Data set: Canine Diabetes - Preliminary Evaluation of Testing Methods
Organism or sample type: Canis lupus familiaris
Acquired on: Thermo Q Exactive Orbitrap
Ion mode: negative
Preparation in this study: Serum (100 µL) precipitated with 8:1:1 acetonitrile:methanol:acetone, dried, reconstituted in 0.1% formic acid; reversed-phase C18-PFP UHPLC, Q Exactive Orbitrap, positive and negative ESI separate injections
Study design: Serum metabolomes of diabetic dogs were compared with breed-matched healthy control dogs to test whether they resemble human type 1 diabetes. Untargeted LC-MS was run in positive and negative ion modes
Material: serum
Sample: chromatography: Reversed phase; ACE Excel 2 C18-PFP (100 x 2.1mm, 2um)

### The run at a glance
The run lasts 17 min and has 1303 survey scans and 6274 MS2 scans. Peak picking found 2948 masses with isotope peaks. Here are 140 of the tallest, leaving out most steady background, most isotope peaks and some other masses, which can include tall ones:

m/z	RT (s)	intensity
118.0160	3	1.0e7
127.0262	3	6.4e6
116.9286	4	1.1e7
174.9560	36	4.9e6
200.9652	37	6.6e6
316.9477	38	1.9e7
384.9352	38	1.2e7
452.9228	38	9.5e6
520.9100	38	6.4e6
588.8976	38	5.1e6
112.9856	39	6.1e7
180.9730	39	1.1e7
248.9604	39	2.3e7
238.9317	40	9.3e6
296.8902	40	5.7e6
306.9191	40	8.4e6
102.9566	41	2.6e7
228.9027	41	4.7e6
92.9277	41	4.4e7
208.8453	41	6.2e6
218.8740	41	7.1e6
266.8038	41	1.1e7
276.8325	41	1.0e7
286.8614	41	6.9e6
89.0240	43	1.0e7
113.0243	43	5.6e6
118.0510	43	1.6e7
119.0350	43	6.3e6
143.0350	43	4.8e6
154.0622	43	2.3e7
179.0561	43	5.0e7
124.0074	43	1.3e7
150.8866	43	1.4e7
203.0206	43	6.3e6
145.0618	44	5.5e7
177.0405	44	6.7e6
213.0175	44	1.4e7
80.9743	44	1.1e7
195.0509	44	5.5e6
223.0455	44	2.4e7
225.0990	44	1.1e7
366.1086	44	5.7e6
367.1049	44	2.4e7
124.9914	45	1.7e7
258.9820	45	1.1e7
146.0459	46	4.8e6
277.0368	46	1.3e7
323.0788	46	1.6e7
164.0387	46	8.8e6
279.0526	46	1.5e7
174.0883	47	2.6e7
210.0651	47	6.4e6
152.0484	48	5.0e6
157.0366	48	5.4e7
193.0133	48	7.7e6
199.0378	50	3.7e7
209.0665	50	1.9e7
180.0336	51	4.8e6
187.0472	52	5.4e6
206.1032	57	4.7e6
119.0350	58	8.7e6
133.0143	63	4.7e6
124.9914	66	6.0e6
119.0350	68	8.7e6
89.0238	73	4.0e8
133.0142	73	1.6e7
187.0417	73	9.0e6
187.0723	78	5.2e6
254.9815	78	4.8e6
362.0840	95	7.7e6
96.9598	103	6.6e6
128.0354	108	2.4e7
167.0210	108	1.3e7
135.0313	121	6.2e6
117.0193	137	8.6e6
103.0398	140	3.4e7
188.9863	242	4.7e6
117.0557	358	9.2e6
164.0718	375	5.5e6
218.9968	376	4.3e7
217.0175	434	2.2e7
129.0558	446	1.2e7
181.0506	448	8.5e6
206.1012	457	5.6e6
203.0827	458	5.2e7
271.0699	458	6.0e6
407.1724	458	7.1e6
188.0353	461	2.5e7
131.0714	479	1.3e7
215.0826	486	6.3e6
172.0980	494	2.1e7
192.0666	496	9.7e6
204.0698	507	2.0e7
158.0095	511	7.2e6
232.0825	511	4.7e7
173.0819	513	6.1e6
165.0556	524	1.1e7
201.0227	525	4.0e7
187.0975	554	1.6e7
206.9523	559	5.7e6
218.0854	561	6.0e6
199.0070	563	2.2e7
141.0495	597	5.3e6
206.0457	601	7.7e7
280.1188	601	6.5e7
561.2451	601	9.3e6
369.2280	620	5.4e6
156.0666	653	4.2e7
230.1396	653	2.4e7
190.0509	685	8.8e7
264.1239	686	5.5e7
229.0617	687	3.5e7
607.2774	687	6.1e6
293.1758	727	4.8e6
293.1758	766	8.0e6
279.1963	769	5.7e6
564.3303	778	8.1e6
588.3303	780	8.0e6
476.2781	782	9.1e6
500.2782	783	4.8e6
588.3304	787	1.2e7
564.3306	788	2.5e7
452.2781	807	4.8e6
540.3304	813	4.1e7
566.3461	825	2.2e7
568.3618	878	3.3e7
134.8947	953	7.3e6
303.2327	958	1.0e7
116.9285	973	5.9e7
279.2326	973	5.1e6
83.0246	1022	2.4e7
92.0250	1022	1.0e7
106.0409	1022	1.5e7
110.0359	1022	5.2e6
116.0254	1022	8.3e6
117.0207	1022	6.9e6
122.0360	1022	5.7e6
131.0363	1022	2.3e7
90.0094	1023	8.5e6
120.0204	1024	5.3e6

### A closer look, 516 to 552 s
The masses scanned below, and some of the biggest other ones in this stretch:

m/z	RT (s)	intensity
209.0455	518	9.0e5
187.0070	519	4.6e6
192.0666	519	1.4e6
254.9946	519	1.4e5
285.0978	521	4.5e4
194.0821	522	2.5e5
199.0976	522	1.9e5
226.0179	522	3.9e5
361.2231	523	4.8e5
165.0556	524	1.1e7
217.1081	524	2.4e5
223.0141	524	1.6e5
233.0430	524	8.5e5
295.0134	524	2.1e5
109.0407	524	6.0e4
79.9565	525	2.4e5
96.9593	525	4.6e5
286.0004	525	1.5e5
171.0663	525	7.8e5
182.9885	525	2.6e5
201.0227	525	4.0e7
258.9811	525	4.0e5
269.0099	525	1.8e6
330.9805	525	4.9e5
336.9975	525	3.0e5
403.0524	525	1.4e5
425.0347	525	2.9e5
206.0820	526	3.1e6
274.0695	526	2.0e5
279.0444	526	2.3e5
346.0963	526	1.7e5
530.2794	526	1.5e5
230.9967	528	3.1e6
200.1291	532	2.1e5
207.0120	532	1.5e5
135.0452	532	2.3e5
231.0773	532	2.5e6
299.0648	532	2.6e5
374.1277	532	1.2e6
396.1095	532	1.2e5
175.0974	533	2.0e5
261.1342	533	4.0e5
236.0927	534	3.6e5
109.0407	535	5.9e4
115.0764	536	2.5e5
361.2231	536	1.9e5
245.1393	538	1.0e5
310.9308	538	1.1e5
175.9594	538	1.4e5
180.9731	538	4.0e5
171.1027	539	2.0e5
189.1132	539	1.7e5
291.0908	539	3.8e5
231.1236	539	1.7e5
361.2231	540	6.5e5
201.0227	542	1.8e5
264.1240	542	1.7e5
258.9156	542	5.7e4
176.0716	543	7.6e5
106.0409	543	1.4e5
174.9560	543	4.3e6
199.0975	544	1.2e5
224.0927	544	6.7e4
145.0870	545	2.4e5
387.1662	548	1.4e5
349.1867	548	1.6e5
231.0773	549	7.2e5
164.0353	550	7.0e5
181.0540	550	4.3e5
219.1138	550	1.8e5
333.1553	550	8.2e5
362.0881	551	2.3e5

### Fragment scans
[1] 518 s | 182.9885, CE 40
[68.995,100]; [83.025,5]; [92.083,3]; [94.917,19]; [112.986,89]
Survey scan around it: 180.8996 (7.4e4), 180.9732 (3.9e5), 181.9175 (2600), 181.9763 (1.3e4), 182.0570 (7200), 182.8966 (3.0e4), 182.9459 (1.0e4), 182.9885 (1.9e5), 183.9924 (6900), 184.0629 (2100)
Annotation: Composition C3HF6O2-; not identified further. (p = 0.99). Class: Organooxygen compounds.
Fragment ions:
68.995 CF3- loss of C2HF3O2
112.986 C2F3O2- loss of CHF3

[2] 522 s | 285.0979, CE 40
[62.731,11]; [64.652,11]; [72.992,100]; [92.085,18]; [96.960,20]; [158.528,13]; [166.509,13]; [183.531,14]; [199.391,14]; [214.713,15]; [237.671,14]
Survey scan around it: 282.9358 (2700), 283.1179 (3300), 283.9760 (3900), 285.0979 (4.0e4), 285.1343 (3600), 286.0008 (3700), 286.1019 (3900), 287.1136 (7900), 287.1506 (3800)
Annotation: Tentative composition C13H17O7-. Some main peaks are unassigned, so the spectrum may be mixed.

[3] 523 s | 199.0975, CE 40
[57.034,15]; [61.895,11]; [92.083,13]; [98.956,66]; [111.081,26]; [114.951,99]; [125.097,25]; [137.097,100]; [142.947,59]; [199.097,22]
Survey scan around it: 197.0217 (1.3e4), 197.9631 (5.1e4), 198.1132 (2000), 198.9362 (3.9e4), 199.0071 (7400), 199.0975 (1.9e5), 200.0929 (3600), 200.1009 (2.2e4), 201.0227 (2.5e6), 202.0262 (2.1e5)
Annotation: Composition C10H15O4-; not identified further. Some main peaks are unassigned, so the spectrum may be mixed.

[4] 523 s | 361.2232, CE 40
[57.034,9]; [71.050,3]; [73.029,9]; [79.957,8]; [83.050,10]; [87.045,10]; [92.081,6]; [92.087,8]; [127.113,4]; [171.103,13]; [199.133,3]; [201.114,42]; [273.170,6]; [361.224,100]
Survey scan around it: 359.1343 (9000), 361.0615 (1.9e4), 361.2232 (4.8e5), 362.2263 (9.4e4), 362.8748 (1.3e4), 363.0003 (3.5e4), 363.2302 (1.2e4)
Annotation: Likely formula C18H34O7 ([M-H]-, ion C18H33O7-). (p = 0.99). Class: Fatty Acyls.
Fragment ions:
57.034 C3H5O-
71.050 C4H7O-
73.029 C3H5O2-
83.050 C5H7O-
87.045 C4H7O2-
127.113 C8H15O-
171.103 C9H15O3- loss of C9H18O4
199.133 C11H19O3- loss of C7H14O4
201.114 C10H17O4- loss of C8H16O3
273.170 C14H25O5- loss of C4H8O2
361.224 C18H33O7- (precursor)

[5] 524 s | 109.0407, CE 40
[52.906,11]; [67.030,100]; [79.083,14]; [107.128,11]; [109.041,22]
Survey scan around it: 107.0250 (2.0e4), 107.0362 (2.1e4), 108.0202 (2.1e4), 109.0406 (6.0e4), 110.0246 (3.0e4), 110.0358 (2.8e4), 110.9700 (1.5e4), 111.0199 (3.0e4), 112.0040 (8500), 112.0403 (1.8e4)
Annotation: Likely formula C5H6N2O ([M-H]-, ion C5H5N2O-). (p = 0.99).
Fragment ions:
67.030 C3H3N2- loss of C2H2O
109.041 C5H5N2O- (precursor)
Candidates for C5H6N2O [M-H]-, with the chance of each:
1-Acetylimidazole, CC(=O)n1ccnc1 36%
something else 64%

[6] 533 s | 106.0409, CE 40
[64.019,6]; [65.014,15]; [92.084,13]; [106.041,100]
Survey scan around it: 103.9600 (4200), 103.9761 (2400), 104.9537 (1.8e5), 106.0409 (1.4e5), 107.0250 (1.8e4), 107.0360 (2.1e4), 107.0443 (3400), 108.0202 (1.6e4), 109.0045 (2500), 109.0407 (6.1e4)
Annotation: Likely formula C5H5N3 ([M-H]-, ion C5H4N3-). (p = 0.96).
Fragment ions:
64.019 C4H2N- loss of CH2N2
65.014 C3HN2- loss of C2H3N
106.041 C5H4N3- (precursor)
Candidates for C5H5N3 [M-H]-, with the chance of each:
2-(1-aminoethylidene)propanedinitrile, CC(N)=C(C#N)C#N 6%
CC(CC#N)=NC#N (in silico) 5%
something else 89%

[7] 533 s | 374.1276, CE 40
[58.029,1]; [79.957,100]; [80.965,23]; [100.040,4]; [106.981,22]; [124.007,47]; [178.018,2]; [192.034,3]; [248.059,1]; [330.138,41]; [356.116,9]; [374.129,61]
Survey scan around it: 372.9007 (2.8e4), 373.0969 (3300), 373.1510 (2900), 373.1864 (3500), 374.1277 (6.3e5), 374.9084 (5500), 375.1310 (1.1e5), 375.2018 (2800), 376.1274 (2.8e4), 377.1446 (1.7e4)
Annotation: Likely formula C16H25NO7S ([M-H]-, ion C16H24NO7S-). (p = 0.97). Class: Fatty Acyls.
Fragment ions:
80.965 HO3S-
106.981 C2H3O3S-
124.007 C2H6NO3S-
330.138 C15H24NO5S- loss of CO2
374.129 C16H24NO7S- (precursor)

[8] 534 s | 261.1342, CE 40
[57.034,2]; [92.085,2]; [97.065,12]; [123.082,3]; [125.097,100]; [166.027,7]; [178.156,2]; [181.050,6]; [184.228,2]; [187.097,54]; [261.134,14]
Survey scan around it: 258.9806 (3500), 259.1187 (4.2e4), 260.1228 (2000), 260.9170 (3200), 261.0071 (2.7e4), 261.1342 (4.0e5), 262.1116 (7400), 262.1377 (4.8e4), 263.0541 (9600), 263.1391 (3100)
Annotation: Composition C12H21O6-; not identified further. (p = 1.00). Class: Hydroxy acids and derivatives.
Fragment ions:
97.065 C6H9O- loss of C6H12O5
125.097 C8H13O- loss of C4H8O5
181.050 C9H9O4-
187.097 C9H15O4- loss of C3H6O2
261.134 C12H21O6- (precursor)

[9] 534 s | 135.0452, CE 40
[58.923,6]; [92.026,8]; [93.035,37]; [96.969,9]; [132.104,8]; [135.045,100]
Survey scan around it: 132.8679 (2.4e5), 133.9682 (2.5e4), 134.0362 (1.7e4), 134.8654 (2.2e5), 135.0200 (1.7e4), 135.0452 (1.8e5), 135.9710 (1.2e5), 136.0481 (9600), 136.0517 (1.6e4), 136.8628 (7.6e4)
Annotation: Likely formula C8H8O2 ([M-H]-, ion C8H7O2-). (p = 0.92).
Fragment ions:
92.026 C6H4O-•
93.035 C6H5O- loss of C2H2O
135.045 C8H7O2- (precursor)
Candidates for C8H8O2 [M-H]-, with the chance of each:
4-Hydroxyacetophenone, CC(=O)c1ccc(O)cc1 36%
Oxonol, OC1=CC=CC=CC=CO1 14%
3-Hydroxyacetophenone, CC(=O)c1cccc(O)c1 9%
something else 41%

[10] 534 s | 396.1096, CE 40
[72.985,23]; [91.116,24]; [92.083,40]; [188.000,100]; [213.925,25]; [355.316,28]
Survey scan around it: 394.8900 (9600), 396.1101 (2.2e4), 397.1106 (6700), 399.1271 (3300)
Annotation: Comes out with scan 7, and the two masses fit one molecule, C16H25NO7S, as [M-H]- there and [M+Na-2H]- here. So this ion is probably C16H23NNaO7S-.

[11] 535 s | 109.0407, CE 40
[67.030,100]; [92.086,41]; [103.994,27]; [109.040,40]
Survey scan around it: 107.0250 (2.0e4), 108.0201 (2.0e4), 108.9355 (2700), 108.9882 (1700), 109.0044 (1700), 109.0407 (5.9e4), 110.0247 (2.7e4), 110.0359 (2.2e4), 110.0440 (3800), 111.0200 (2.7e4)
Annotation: Likely formula C5H6N2O ([M-H]-, ion C5H5N2O-). (p = 0.98).
Fragment ions:
67.030 C3H3N2- loss of C2H2O
109.040 C5H5N2O- (precursor)
Candidates for C5H6N2O [M-H]-, with the chance of each:
1-Acetylimidazole, CC(=O)n1ccnc1 36%
something else 64%

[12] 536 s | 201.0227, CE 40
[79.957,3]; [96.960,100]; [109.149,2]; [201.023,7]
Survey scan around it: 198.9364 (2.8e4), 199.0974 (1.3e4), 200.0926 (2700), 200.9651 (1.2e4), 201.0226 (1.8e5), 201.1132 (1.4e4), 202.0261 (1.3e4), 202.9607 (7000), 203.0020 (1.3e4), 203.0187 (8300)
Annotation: Composition C8H9O4S-; not identified further. (p = 0.99).
Fragment ions:
96.960 HO4S- loss of C8H8
201.023 C8H9O4S- (precursor)

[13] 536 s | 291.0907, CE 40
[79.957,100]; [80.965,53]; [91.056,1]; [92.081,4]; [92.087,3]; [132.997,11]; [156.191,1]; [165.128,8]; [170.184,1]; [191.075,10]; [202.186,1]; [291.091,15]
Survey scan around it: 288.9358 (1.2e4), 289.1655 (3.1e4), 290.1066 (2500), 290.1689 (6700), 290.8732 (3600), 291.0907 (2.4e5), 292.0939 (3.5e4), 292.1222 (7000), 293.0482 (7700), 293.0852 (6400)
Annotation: Likely formula C12H20O6S ([M-H]-, ion C12H19O6S-). (p = 0.99).
Fragment ions:
80.965 HO3S-
132.997 C4H5O3S- loss of C8H14O3
165.128 C11H17O- loss of CH2O5S
191.075 C8H15O3S- loss of C4H4O3
291.091 C12H19O6S- (precursor)

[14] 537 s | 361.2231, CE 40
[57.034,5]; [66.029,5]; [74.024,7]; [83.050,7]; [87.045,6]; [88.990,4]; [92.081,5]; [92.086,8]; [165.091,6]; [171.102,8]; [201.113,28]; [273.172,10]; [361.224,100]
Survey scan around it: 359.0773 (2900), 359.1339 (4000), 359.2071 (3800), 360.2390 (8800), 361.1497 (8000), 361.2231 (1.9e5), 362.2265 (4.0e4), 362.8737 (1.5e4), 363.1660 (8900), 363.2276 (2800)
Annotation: Likely formula C18H34O7 ([M-H]-, ion C18H33O7-). (p = 0.93).
Fragment ions:
57.034 C3H5O-
83.050 C5H7O-
87.045 C4H7O2-
171.102 C9H15O3- loss of C9H18O4
201.113 C10H17O4- loss of C8H16O3
361.224 C18H33O7- (precursor)

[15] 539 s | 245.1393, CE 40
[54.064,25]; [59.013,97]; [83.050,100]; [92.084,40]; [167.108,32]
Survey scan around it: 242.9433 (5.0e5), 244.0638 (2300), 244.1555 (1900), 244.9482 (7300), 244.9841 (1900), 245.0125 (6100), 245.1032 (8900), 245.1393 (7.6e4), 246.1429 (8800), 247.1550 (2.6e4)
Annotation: Likely formula C12H22O5 ([M-H]-, ion C12H21O5-). (p = 0.84).
Fragment ions:
59.013 C2H3O2- loss of C10H18O3
83.050 C5H7O- loss of C7H14O4
167.108 C10H15O2- loss of C2H6O3

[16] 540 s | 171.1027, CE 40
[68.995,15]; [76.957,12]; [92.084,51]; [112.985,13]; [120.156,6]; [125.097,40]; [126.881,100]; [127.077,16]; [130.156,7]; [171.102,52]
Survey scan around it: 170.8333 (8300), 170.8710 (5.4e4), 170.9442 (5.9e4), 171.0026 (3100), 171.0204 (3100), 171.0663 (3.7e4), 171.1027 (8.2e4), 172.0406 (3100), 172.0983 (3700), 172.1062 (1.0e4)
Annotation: Tentative composition C9H15O3-. Possibly formed in the source. Some main peaks are unassigned, so the spectrum may be mixed. The spectrum may be mixed.

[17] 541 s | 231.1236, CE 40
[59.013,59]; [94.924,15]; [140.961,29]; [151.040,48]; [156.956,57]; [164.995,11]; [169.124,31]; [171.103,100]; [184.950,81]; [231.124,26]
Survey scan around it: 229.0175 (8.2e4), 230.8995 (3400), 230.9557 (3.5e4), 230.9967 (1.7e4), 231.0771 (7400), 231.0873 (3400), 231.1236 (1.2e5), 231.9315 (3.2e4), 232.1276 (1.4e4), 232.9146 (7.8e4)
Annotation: Composition C11H19O5-; not identified further. (p = 0.97).
Fragment ions:
59.013 C2H3O2- loss of C9H16O3
151.040 C8H7O3-
169.124 C10H17O2- loss of CH2O3
171.103 C9H15O3- loss of C2H4O2
231.124 C11H19O5- (precursor)

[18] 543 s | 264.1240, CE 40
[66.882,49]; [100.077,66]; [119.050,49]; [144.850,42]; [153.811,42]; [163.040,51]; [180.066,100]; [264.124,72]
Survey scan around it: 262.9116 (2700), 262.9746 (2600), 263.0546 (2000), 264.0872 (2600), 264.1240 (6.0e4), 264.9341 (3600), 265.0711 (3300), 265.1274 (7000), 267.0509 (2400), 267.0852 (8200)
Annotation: Likely formula C14H19NO4 ([M-H]-, ion C14H18NO4-). (p = 0.75).
Fragment ions:
100.077 C5H10NO- loss of C9H8O3
119.050 C8H7O- loss of C6H11NO3
163.040 C9H7O3- loss of C5H11NO
180.066 C9H10NO3- loss of C5H8O
264.124 C14H18NO4- (precursor)
Candidates for C14H19NO4 [M-H]-, with the chance of each:
3-(4-hydroxyphenyl)-2-(pentanoylamino)propanoic acid, CCCCC(=O)NC(Cc1ccc(O)cc1)C(=O)O (in silico) 14%
3-(4-hydroxyphenyl)-2-(3-methylbutanoylamino)propanoic acid, CC(C)CC(=O)NC(Cc1ccc(O)cc1)C(=O)O 6%
3-(4-hydroxyphenyl)-2-(2-methylbutanoylamino)propanoic acid, CCC(C)C(=O)NC(Cc1ccc(O)cc1)C(=O)O 5%
something else 75%

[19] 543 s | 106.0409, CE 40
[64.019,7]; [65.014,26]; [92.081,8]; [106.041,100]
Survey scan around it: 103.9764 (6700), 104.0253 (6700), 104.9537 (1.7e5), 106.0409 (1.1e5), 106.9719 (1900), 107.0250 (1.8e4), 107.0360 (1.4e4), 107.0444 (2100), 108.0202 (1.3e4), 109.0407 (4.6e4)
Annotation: Likely formula C5H5N3 ([M-H]-, ion C5H4N3-). (p = 0.98).
Fragment ions:
64.019 C4H2N- loss of CH2N2
65.014 C3HN2- loss of C2H3N
106.041 C5H4N3- (precursor)
Candidates for C5H5N3 [M-H]-, with the chance of each:
2-(1-aminoethylidene)propanedinitrile, CC(N)=C(C#N)C#N 6%
CC(CC#N)=NC#N (in silico) 5%
something else 89%

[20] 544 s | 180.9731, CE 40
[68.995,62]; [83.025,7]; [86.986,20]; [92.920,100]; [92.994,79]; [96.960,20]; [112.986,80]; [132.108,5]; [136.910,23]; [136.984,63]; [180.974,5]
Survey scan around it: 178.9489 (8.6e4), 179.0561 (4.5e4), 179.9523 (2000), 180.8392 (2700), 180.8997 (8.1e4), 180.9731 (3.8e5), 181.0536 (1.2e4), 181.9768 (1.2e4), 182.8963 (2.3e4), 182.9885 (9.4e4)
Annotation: Likely inorganic or metal-containing ion. (p = 0.80)

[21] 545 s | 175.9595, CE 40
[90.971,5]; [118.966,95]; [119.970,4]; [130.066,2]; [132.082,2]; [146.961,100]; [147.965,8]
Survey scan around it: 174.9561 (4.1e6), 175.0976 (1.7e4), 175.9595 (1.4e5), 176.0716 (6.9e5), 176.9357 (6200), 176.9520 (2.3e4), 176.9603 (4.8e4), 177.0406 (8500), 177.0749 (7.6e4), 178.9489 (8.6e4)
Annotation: Likely inorganic or metal-containing ion. (p = 0.80) The spectrum may be mixed.

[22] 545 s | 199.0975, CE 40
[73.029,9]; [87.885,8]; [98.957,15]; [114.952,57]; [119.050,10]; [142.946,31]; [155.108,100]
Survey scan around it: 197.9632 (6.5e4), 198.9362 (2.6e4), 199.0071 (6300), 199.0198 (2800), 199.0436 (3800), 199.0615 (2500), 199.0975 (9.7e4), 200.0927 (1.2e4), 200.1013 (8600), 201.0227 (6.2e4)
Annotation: Precursor loses CO2 to 155.108. Formula: undetermined. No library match.

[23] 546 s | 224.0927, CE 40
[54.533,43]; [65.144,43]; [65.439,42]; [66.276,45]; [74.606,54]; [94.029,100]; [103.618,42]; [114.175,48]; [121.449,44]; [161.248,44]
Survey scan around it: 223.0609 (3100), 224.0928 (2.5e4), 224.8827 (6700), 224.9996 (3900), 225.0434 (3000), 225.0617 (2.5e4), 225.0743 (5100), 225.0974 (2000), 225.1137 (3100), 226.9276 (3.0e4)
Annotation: Composition C11H14NO4-; not identified further. This scan alone may not settle the call. Some main peaks are unassigned, so the spectrum may be mixed.

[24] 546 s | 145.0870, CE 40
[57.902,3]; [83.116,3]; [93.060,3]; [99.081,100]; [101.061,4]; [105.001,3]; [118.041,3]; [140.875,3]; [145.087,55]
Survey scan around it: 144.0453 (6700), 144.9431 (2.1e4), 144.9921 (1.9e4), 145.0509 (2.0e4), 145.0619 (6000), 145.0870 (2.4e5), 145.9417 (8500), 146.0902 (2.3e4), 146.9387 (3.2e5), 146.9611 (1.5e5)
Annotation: Composition C7H13O3-; not identified further. (p = 0.99).
Fragment ions:
99.081 C6H11O- loss of CH2O2
101.061 C5H9O2- loss of C2H4O
145.087 C7H13O3- (precursor)

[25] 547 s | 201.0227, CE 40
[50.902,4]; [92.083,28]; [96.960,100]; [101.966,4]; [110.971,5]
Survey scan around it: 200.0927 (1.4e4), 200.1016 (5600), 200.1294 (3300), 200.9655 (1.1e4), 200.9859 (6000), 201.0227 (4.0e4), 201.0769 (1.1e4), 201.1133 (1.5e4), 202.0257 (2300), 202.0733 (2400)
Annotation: Tentative composition C8H9O4S-. (p = 0.65) The spectrum may be mixed.
Fragment ions:
96.960 HO4S- loss of C8H8

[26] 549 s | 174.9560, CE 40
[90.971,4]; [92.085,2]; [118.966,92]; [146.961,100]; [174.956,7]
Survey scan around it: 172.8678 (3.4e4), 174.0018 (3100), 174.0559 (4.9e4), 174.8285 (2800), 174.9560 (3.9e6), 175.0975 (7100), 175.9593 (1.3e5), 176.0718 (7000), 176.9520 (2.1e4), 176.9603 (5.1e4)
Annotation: Reads as calcium adduct ion (CaC3H3O6-). (p = 0.89)

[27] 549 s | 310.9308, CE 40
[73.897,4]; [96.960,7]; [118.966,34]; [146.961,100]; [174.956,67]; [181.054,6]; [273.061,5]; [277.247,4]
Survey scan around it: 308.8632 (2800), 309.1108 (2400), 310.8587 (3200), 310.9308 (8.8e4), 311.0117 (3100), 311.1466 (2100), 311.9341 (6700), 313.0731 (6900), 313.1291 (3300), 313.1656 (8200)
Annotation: Likely inorganic or metal-containing ion. (p = 0.80)

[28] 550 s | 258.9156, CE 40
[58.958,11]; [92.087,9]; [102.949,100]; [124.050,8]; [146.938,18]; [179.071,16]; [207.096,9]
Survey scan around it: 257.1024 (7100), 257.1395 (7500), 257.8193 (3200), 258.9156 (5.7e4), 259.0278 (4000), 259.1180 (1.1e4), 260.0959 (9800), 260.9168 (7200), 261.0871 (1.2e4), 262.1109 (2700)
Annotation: Likely inorganic or metal-containing ion. (p = 0.80)

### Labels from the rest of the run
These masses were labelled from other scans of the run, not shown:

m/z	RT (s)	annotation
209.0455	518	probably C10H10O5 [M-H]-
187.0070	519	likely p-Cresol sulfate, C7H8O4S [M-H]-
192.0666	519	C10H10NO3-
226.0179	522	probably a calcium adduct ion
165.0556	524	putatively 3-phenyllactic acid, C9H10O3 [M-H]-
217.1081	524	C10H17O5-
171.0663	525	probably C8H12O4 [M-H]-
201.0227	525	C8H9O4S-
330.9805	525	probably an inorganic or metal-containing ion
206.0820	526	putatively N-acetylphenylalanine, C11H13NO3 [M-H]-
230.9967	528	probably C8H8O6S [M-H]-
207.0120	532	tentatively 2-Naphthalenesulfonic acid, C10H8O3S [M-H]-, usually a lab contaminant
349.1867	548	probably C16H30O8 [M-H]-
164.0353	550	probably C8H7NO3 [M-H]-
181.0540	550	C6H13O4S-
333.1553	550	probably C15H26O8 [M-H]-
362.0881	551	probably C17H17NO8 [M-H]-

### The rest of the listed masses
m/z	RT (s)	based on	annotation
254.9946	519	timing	probably [M-H+HCOONa]- of the molecule that gives 187.0070 (likely p-Cresol sulfate)
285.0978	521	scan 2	tentatively C13H17O7- (the spectrum may be mixed)
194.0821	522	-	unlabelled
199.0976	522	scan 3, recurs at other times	probably C10H15O4- (the spectrum may be mixed) (perhaps background, or a peak's tail)
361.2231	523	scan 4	probably C18H34O7 [M-H]-
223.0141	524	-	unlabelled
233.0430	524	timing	probably [M-H+HCOONa]- of the molecule that gives 165.0556 (putatively 3-phenyllactic acid)
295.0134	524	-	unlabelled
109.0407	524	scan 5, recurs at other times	probably C5H6N2O [M-H]- (perhaps background, or a peak's tail)
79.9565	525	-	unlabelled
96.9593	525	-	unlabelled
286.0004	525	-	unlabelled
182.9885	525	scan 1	C3HF6O2-
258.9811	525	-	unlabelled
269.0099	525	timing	probably [M-H+HCOONa]- of the molecule that gives 201.0227 (C8H10O4S)
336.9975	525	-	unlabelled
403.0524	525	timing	probably [2M-H]- of the molecule that gives 201.0227 (C8H10O4S)
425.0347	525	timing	probably [2M+Na-2H]- of the molecule that gives 201.0227 (C8H10O4S)
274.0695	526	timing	probably [M-H+HCOONa]- of the molecule that gives 206.0820 (putatively N-acetylphenylalanine)
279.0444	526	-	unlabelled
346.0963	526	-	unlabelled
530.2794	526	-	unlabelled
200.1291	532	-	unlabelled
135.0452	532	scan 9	probably C8H8O2 [M-H]-
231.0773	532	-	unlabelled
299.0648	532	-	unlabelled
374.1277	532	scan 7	probably C16H25NO7S [M-H]-
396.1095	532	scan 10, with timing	probably [M+Na-2H]- of the molecule that gives 374.1277 (C16H25NO7S)
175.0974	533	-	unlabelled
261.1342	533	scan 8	C12H21O6-
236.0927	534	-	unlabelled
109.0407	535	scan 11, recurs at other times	probably C5H6N2O [M-H]- (perhaps background, or a peak's tail)
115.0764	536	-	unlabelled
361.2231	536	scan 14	probably C18H34O7 [M-H]-
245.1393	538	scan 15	probably C12H22O5 [M-H]-
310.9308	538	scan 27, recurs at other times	probably an inorganic or metal-containing ion (perhaps background, or a peak's tail)
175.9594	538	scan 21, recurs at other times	probably an inorganic or metal-containing ion (perhaps background, or a peak's tail)
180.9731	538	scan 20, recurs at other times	probably an inorganic or metal-containing ion (perhaps background, or a peak's tail)
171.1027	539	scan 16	tentatively C9H15O3- (the spectrum may be mixed)
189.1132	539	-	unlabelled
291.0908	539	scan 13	probably C12H20O6S [M-H]-
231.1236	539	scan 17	C11H19O5-
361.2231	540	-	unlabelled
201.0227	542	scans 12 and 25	C8H9O4S-
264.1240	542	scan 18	probably C14H19NO4 [M-H]-
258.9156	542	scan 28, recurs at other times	probably an inorganic or metal-containing ion (perhaps background, or a peak's tail)
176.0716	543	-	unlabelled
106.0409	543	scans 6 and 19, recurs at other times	probably C5H5N3 [M-H]- (perhaps background, or a peak's tail)
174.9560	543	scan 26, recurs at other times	probably a calcium adduct ion (perhaps background, or a peak's tail)
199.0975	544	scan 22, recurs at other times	unlabelled (perhaps background, or a peak's tail)
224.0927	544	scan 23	probably C11H14NO4- (the spectrum may be mixed)
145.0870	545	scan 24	C7H13O3-
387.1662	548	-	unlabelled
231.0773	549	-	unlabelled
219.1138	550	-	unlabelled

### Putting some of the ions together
- At 519 s, 2 masses probably come from one molecule, likely p-Cresol sulfate (C7H8O4S): 187.0070 [M-H]- and 254.9946 [M-H+HCOONa]-.
- At 524 s, 2 masses probably come from one molecule, putatively 3-phenyllactic acid (C9H10O3): 165.0556 [M-H]- and 233.0430 [M-H+HCOONa]-.
- At 525 s, 4 masses probably come from one molecule, C8H10O4S: 201.0227 [M-H]-, 269.0099 [M-H+HCOONa]-, 403.0524 [2M-H]- and 425.0347 [2M+Na-2H]-.
- At 526 s, 2 masses probably come from one molecule, putatively N-acetylphenylalanine (C11H13NO3): 206.0820 [M-H]- and 274.0695 [M-H+HCOONa]-.
- At 532 s, 2 masses probably come from one molecule, C16H25NO7S: 374.1277 [M-H]- and 396.1095 [M+Na-2H]-.